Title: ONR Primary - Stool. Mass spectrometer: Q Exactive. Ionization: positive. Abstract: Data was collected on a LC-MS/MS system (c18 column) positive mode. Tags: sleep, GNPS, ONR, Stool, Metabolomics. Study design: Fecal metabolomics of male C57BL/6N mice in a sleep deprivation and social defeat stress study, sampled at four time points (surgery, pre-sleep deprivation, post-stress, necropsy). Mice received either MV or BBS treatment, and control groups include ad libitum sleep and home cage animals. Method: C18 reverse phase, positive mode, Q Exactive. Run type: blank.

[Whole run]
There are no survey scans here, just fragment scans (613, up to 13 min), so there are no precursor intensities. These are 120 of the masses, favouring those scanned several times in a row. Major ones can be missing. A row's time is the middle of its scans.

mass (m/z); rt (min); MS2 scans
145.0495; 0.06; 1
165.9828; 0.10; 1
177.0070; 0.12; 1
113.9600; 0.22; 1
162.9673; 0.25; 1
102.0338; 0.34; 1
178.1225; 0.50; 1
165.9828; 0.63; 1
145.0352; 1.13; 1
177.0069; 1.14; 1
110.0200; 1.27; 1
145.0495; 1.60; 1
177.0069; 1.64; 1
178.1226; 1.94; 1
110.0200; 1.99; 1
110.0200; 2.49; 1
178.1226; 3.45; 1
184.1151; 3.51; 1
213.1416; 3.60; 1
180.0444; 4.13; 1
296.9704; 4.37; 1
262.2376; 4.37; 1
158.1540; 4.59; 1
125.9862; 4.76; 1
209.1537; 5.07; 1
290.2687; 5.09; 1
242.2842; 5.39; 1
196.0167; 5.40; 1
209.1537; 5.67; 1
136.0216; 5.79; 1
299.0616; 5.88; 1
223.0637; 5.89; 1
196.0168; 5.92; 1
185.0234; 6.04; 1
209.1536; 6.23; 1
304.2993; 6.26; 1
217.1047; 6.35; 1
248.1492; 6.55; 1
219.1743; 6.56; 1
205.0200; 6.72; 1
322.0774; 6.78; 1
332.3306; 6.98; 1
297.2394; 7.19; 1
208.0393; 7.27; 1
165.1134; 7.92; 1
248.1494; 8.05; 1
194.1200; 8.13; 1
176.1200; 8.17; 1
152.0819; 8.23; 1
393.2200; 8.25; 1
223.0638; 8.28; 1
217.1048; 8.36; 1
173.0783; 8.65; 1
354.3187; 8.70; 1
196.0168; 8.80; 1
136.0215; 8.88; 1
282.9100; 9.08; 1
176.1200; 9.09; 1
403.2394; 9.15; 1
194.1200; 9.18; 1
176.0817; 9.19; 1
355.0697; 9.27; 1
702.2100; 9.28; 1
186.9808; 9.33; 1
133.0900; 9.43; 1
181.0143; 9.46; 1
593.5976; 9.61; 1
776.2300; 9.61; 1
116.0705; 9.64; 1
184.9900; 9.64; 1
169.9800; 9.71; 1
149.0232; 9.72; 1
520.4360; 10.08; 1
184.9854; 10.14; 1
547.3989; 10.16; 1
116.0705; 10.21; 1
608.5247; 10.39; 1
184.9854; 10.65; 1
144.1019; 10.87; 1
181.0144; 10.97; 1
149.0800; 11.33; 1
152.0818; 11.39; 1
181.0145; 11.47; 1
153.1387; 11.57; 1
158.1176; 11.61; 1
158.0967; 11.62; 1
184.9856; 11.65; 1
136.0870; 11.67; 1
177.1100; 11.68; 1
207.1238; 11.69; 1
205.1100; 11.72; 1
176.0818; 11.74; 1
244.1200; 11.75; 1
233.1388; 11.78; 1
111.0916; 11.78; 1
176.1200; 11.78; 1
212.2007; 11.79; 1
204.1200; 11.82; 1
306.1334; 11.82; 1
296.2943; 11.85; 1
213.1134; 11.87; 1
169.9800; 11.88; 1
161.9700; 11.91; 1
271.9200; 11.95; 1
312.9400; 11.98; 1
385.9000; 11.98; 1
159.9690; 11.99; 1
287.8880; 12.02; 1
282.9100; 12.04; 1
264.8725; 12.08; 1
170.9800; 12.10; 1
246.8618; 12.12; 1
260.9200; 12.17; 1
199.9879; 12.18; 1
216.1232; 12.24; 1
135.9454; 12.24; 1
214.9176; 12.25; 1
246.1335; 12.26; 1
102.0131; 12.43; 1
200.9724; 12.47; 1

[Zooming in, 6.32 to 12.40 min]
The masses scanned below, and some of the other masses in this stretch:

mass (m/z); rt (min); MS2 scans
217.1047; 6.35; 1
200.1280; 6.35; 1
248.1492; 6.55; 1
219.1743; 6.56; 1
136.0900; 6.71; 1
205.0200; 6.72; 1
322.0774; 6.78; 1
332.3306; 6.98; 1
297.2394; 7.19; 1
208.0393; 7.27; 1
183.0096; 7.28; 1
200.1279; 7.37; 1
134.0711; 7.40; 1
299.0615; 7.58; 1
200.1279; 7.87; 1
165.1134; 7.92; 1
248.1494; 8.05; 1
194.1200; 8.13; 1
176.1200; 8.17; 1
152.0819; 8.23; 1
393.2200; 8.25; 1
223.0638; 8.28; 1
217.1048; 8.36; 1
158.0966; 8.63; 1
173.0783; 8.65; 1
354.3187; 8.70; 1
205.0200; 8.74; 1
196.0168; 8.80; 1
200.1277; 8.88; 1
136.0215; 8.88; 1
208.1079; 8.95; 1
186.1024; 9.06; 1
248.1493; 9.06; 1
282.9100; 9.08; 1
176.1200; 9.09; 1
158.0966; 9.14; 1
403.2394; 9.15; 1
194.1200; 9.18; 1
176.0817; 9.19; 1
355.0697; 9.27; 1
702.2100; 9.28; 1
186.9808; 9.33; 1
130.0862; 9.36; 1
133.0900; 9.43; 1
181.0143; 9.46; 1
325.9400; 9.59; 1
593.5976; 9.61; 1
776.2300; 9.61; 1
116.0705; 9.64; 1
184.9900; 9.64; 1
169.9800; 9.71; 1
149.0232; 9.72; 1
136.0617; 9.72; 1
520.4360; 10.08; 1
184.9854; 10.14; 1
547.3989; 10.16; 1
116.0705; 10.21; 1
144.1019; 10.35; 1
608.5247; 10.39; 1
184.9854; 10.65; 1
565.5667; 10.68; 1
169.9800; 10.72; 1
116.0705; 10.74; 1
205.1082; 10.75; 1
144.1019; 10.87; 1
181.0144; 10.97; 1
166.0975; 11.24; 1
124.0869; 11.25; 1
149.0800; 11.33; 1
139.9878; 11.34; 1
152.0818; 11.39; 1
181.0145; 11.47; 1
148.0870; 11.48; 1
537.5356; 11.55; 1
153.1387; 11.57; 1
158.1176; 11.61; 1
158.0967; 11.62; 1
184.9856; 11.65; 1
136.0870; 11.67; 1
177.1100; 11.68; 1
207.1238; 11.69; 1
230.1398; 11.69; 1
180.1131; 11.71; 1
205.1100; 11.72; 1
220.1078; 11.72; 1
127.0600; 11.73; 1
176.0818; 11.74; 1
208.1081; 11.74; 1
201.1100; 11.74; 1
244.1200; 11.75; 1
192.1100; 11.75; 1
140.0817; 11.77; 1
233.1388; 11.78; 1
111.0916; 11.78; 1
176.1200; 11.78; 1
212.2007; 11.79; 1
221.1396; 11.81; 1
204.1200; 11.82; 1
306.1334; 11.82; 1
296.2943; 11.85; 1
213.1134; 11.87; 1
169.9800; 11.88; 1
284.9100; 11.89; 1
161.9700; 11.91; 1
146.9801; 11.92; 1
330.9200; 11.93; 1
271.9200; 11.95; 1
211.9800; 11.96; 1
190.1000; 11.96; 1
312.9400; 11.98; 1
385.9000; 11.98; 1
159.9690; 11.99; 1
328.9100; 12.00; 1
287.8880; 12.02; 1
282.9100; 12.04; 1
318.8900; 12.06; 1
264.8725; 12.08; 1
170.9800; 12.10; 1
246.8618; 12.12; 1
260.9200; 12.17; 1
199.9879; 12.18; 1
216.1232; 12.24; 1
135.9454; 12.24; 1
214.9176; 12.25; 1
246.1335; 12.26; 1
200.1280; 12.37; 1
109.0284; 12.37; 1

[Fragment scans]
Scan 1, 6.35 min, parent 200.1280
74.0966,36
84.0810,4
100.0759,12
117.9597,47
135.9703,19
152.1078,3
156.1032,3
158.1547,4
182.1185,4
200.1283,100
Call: Ion formula probably C10H18NO3+. The call may need more than this one scan.

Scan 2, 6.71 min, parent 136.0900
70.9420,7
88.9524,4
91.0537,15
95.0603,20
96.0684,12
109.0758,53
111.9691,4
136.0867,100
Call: Unknown.

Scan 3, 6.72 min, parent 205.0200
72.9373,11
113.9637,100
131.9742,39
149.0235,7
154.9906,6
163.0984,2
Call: Likely inorganic or metal-containing ion. Confidence 0.80.

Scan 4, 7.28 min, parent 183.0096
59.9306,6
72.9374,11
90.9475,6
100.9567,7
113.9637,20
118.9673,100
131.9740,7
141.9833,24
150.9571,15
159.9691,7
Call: Likely inorganic or metal-containing ion. Confidence 0.80.

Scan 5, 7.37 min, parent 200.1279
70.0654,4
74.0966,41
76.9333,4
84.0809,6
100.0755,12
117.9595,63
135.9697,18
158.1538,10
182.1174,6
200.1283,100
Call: Composition C10H18NO3+; not identified further.

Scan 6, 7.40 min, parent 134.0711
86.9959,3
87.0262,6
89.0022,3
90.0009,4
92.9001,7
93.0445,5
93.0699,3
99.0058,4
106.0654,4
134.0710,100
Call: Ion formula probably C7H8N3+.

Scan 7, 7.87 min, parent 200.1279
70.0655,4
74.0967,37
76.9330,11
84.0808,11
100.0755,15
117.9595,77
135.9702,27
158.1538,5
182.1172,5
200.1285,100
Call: Composition C10H18NO3+; not identified further.

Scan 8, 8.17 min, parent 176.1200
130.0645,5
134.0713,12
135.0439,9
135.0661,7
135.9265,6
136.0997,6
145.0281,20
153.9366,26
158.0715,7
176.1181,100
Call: By mass alone: 134.0713 C7H8N3+.

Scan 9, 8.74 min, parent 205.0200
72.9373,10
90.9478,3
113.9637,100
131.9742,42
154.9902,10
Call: Likely inorganic or metal-containing ion. Confidence 0.80.

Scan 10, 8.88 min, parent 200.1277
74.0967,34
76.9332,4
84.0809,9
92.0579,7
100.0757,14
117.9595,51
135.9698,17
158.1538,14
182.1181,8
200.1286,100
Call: Composition C10H18NO3+; not identified further.

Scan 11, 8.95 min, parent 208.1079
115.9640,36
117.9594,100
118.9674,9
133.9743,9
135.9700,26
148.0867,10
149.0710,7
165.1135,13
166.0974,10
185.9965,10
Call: Composition C10H14N3O2+; not identified further. This ion alone may not settle the call. Some main peaks are unassigned, so the spectrum may be mixed.

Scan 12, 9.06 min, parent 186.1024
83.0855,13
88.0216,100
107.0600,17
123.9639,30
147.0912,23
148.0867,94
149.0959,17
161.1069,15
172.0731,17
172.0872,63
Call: By mass alone: 149.0959 C10H13O+, 107.0600 C6H7N2+, 83.0855 C6H11+.

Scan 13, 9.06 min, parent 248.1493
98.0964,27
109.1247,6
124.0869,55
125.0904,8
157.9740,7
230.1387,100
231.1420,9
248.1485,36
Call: Losses from the precursor: H2O to 230.1387. By mass alone: 124.0869 C6H10N3+, 98.0964 C6H12N+.

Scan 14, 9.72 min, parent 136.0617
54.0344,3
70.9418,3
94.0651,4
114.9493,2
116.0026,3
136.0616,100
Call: Ion formula probably C5H6N5+.

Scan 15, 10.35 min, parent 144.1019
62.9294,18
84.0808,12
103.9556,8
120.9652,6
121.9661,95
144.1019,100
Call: Ion formula probably C7H14NO2+. Some main peaks are unassigned, so the spectrum may be mixed.

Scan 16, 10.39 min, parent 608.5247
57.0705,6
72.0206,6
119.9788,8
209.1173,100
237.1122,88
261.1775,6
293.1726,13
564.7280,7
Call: Ion formula probably C37H70NO5+. Confidence 0.59.
Peak assignments:
237.1122 = C13H17O4+
209.1173 = C12H17O3+
57.0705 = C4H9+

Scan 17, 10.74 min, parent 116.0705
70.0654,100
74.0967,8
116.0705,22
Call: Likely Proline, O=C(O)C1CCCN1 (C5H9NO2, [M+H]+). Confidence 0.79. Class: Carboxylic acids and derivatives.
Peak assignments:
116.0705 = C5H10NO2+ (precursor)
70.0654 = C4H8N+ pyrrolinium (proline/pyrrolidine immonium)
Structure candidates for C5H9NO2 [M+H]+, most likely first:
0.79 Proline, O=C(O)C1CCCN1
0.03 2-(prop-1-enylamino)acetic acid, CC=CNCC(=O)O
0.18 something else

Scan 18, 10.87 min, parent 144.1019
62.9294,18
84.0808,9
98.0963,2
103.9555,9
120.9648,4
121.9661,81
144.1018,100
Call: Ion formula probably C7H14NO2+.

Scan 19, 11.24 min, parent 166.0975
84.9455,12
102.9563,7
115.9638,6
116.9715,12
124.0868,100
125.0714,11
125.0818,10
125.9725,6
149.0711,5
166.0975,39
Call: Likely formula C8H11N3O ([M+H]+, ion C8H12N3O+). Confidence 0.73.
Peak assignments:
166.0975 = C8H12N3O+ (precursor)
149.0711 = C8H9N2O+
125.0714 = C6H9N2O+
124.0868 = C6H10N3+
Structure candidates for C8H11N3O [M+H]+, most likely first:
0.04 CC(=O)Nc1nc(N)ccc1C (in silico)
0.03 CC(=O)Nc1cc(C)cc(N)n1 (in silico)
0.03 CC(=O)Nc1ccc(C)c(N)n1 (in silico)
0.90 something else

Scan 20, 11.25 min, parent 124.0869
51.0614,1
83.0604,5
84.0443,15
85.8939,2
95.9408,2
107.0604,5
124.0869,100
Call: Composition C6H10N3+; not identified further.

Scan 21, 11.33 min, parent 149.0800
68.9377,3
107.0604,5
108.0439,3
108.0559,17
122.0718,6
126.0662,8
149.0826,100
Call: Not annotated.

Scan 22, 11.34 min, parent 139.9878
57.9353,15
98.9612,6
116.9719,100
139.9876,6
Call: Probably not a sample metabolite as such: nickel adduct ion, NiC4H6N2+. Confidence 0.60.

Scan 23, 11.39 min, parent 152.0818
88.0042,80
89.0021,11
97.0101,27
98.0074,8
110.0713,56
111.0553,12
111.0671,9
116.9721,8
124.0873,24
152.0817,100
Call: Ion formula probably C7H10N3O+.

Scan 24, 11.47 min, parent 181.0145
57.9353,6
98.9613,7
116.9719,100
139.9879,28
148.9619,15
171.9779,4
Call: Likely inorganic or metal-containing ion. Confidence 0.80.

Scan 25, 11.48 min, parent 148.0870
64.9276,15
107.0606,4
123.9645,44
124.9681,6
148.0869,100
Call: Ion formula probably C8H10N3+. This scan alone may not settle the call.

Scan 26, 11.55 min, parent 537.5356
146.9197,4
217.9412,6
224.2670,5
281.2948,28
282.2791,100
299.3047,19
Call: [M+H]+ of C34H68N2O2; probably N-[2-(hexadecanoylamino)ethyl]hexadecanamide, CCCCCCCCCCCCCCCC(=O)NCCNC(=O)CCCCCCCCCCCCCCC or a near isomer. Confidence 0.72. Class: Fatty Acyls.
Peak assignments:
299.3047 = C18H39N2O+
282.2791 = C18H36NO+
281.2948 = C18H37N2+

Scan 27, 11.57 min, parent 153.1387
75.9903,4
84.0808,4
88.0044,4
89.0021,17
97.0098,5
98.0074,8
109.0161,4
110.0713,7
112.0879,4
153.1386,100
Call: Ion formula probably C9H17N2+. This scan alone may not settle the call.

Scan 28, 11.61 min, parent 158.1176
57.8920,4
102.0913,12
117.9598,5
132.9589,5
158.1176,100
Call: Likely formula C8H15NO2 ([M+H]+, ion C8H16NO2+).

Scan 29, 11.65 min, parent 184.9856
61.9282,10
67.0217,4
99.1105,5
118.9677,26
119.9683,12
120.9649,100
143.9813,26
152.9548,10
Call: Likely inorganic or metal-containing ion. Confidence 0.80.

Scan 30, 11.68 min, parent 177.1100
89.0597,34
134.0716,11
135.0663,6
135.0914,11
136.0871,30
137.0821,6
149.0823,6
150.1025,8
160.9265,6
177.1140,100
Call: The ion at 89.0597 would be the monomer if this is a proton-bound dimer.

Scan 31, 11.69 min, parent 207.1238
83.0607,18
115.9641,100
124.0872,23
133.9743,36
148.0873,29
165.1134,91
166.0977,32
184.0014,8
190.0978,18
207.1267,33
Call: Composition C10H15N4O+; not identified further. Confidence 0.95.
Peak assignments:
190.0978 = C10H12N3O+
166.0977 = C8H12N3O+
165.1134 = C8H13N4+
148.0873 = C8H10N3+
124.0872 = C6H10N3+
83.0607 = C4H7N2+

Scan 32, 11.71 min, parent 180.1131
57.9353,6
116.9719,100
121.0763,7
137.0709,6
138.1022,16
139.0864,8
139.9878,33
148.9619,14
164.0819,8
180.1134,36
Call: Ion formula probably C9H14N3O+. This scan alone may not settle the call. Some main peaks are unassigned, so the spectrum may be mixed.

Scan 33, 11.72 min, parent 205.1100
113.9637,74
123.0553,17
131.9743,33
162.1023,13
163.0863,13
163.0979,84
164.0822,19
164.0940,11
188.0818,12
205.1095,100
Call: By mass alone: 162.1023 C9H12N3+, 123.0553 C6H7N2O+.

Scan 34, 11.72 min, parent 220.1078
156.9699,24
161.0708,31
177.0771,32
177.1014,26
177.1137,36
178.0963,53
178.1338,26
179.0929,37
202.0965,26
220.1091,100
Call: Losses from the precursor: H2O to 202.0965, C2H2O to 178.0963, HNCO to 177.1014.

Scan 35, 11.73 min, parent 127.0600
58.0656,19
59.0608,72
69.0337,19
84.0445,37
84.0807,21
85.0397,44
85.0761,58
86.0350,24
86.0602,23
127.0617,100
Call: Composition C4H7N4O+; not identified further.

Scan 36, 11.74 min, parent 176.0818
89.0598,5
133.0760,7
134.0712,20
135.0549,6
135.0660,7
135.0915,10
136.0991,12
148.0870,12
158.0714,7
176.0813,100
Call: Likely formula C9H9N3O ([M+H]+, ion C9H10N3O+). Confidence 0.77.
Peak assignments:
176.0813 = C9H10N3O+ (precursor)
158.0714 = C9H8N3+
148.0870 = C8H10N3+
135.0549 = C7H7N2O+
134.0712 = C7H8N3+
133.0760 = C8H9N2+

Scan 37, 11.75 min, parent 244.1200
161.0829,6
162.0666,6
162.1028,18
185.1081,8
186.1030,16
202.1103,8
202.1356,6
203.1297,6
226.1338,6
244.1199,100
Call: Losses from the precursor: C2H2O to 202.1103.

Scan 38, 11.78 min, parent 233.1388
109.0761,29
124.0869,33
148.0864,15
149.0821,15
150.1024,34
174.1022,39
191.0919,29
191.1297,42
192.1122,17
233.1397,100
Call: Ion formula probably C12H17N4O+. Confidence 0.78.
Peak assignments:
233.1397 = C12H17N4O+ (precursor)
192.1122 = C10H14N3O+
191.1297 = C10H15N4+
191.0919 = C9H11N4O+
174.1022 = C10H12N3+
150.1024 = C8H12N3+
149.0821 = C7H9N4+
148.0864 = C8H10N3+
124.0869 = C6H10N3+
109.0761 = C6H9N2+

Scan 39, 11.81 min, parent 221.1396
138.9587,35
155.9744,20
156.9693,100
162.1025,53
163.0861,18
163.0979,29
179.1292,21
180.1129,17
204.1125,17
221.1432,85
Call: Composition C11H17N4O+; not identified further. This ion alone may not settle the call. Confidence 0.95.
Peak assignments:
204.1125 = C11H14N3O+
180.1129 = C9H14N3O+
179.1292 = C9H15N4+
163.0979 = C8H11N4+
163.0861 = C9H11N2O+
162.1025 = C9H12N3+

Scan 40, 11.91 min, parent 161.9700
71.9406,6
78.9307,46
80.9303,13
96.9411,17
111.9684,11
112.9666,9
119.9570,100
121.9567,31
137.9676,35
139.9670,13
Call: Likely inorganic or metal-containing ion. Confidence 0.80.

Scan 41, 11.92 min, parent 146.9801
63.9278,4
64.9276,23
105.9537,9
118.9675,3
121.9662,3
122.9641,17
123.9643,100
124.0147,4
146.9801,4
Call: Likely inorganic or metal-containing ion. Confidence 0.80.

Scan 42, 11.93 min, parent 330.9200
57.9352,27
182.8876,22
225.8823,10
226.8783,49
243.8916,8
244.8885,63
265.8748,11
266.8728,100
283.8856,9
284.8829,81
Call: Likely inorganic or metal-containing ion. Confidence 0.80.

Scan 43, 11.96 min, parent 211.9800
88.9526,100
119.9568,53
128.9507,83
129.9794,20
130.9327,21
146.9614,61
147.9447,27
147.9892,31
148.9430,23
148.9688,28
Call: Likely inorganic or metal-containing ion. Confidence 0.65.

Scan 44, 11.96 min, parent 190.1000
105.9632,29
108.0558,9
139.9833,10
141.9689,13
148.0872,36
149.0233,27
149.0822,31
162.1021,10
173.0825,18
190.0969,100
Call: Unassigned.

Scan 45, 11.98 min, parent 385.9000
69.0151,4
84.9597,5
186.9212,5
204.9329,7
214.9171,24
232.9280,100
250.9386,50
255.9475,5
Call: Likely inorganic or metal-containing ion. Confidence 0.80.

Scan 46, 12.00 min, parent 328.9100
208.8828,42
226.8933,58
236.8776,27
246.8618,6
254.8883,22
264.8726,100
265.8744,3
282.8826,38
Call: Likely inorganic or metal-containing ion. Confidence 0.80.

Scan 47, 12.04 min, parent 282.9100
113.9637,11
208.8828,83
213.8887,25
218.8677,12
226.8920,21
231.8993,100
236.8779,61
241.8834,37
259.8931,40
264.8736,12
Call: Likely inorganic or metal-containing ion. Confidence 0.80.

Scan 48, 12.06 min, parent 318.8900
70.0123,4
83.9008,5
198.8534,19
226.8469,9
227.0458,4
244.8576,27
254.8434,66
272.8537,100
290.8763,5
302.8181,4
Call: Likely inorganic or metal-containing ion. Confidence 0.80.

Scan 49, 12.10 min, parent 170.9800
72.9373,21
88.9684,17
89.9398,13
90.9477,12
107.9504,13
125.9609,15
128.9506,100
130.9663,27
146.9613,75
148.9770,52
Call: Likely inorganic or metal-containing ion. Confidence 0.80.

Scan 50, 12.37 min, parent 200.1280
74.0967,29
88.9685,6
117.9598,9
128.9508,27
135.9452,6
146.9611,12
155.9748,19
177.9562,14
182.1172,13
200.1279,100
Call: Composition C10H18NO3+; not identified further.

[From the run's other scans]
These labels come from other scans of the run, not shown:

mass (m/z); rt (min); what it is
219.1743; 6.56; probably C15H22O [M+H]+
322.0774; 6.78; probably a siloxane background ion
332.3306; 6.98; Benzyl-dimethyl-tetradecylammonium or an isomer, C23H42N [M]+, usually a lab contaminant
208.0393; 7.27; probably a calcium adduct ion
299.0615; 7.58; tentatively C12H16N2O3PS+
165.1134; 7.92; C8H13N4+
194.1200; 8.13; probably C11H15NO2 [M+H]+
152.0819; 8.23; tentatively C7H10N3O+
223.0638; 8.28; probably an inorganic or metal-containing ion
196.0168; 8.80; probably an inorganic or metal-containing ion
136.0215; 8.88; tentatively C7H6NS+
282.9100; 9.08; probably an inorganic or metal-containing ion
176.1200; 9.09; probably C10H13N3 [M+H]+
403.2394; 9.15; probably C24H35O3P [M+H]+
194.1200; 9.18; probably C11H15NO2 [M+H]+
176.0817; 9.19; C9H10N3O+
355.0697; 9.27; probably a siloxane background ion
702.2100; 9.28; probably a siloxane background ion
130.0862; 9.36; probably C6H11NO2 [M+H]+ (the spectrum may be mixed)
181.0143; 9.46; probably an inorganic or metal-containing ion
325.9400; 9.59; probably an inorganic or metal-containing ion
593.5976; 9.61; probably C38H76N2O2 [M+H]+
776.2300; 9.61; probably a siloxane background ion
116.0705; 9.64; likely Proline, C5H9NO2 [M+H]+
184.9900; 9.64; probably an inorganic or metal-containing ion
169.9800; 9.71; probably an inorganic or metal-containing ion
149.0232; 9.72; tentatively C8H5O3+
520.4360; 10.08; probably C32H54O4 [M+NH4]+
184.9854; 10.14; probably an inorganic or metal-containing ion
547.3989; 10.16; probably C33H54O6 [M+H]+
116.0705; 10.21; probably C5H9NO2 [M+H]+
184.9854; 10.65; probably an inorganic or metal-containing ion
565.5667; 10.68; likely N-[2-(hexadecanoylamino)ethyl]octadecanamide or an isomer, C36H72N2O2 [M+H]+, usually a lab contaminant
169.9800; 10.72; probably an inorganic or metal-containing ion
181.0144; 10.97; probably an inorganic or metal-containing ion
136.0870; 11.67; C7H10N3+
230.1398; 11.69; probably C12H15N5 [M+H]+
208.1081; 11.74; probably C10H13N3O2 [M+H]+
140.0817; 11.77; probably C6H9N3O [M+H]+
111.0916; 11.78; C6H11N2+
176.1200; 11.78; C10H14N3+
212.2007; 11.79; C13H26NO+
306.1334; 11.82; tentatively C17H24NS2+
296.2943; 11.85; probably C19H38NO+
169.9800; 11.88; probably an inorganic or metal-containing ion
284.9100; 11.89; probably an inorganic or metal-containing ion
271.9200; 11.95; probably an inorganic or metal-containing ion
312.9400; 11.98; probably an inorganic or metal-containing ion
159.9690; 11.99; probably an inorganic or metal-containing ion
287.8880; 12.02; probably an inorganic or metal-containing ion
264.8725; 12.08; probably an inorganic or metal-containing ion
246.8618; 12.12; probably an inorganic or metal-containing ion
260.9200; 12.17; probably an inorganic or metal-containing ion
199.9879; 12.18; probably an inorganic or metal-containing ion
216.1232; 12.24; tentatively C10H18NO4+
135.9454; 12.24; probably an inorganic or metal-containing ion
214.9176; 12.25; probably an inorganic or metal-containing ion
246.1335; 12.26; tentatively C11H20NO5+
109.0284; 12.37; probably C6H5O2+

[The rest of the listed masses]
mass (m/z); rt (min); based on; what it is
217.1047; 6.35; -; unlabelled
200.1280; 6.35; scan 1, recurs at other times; tentatively C10H18NO3+ (perhaps background, or a peak's tail)
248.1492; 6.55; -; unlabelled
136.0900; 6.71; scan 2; unlabelled
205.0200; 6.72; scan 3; probably an inorganic or metal-containing ion
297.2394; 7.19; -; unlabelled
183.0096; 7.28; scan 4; probably an inorganic or metal-containing ion
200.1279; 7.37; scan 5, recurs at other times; probably C10H18NO3+ (perhaps background, or a peak's tail)
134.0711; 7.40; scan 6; tentatively C7H8N3+
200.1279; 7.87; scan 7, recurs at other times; probably C10H18NO3+ (perhaps background, or a peak's tail)
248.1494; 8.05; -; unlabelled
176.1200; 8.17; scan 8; unlabelled
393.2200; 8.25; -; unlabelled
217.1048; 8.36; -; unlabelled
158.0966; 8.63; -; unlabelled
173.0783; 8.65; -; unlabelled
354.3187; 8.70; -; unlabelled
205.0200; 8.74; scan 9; probably an inorganic or metal-containing ion
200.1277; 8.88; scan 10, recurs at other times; probably C10H18NO3+ (perhaps background, or a peak's tail)
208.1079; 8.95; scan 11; probably C10H14N3O2+ (the spectrum may be mixed)
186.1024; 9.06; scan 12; unlabelled
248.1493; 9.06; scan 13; unlabelled
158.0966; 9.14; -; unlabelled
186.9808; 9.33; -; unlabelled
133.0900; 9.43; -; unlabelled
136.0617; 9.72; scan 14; tentatively C5H6N5+
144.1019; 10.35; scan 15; tentatively C7H14NO2+ (the spectrum may be mixed)
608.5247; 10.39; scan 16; tentatively C37H70NO5+
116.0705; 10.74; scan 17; likely Proline, C5H9NO2 [M+H]+
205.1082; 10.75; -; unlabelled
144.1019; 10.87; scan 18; tentatively C7H14NO2+
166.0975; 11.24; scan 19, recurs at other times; probably C8H11N3O [M+H]+ (perhaps background, or a peak's tail)
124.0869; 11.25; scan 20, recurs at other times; probably C6H10N3+ (perhaps background, or a peak's tail)
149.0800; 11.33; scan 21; unlabelled
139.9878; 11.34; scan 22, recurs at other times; probably a nickel adduct ion (perhaps background, or a peak's tail)
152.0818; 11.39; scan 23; tentatively C7H10N3O+
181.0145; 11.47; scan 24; probably an inorganic or metal-containing ion
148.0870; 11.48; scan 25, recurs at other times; tentatively C8H10N3+ (perhaps background, or a peak's tail)
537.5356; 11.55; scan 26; likely N-[2-(hexadecanoylamino)ethyl]hexadecanamide or an isomer, C34H68N2O2 [M+H]+, usually a lab contaminant
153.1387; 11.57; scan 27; tentatively C9H17N2+
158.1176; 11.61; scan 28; probably C8H15NO2 [M+H]+
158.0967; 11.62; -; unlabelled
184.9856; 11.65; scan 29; probably an inorganic or metal-containing ion
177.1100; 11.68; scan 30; unlabelled
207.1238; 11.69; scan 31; C10H15N4O+
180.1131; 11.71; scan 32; tentatively C9H14N3O+ (the spectrum may be mixed)
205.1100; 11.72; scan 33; unlabelled
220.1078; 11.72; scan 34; unlabelled
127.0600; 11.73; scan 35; probably C4H7N4O+
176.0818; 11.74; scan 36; probably C9H9N3O [M+H]+
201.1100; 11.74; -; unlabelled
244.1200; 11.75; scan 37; unlabelled
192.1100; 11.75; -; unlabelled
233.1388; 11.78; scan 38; tentatively C12H17N4O+
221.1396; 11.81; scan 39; probably C11H17N4O+
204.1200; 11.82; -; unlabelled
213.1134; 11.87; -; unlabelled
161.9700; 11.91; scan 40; probably an inorganic or metal-containing ion
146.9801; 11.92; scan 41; probably an inorganic or metal-containing ion
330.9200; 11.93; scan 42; probably an inorganic or metal-containing ion
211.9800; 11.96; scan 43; probably an inorganic or metal-containing ion
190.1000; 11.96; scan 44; unlabelled
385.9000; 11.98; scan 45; probably an inorganic or metal-containing ion
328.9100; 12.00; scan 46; probably an inorganic or metal-containing ion
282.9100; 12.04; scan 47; probably an inorganic or metal-containing ion
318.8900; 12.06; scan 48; probably an inorganic or metal-containing ion
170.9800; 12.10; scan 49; probably an inorganic or metal-containing ion
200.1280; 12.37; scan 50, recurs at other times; probably C10H18NO3+ (perhaps background, or a peak's tail)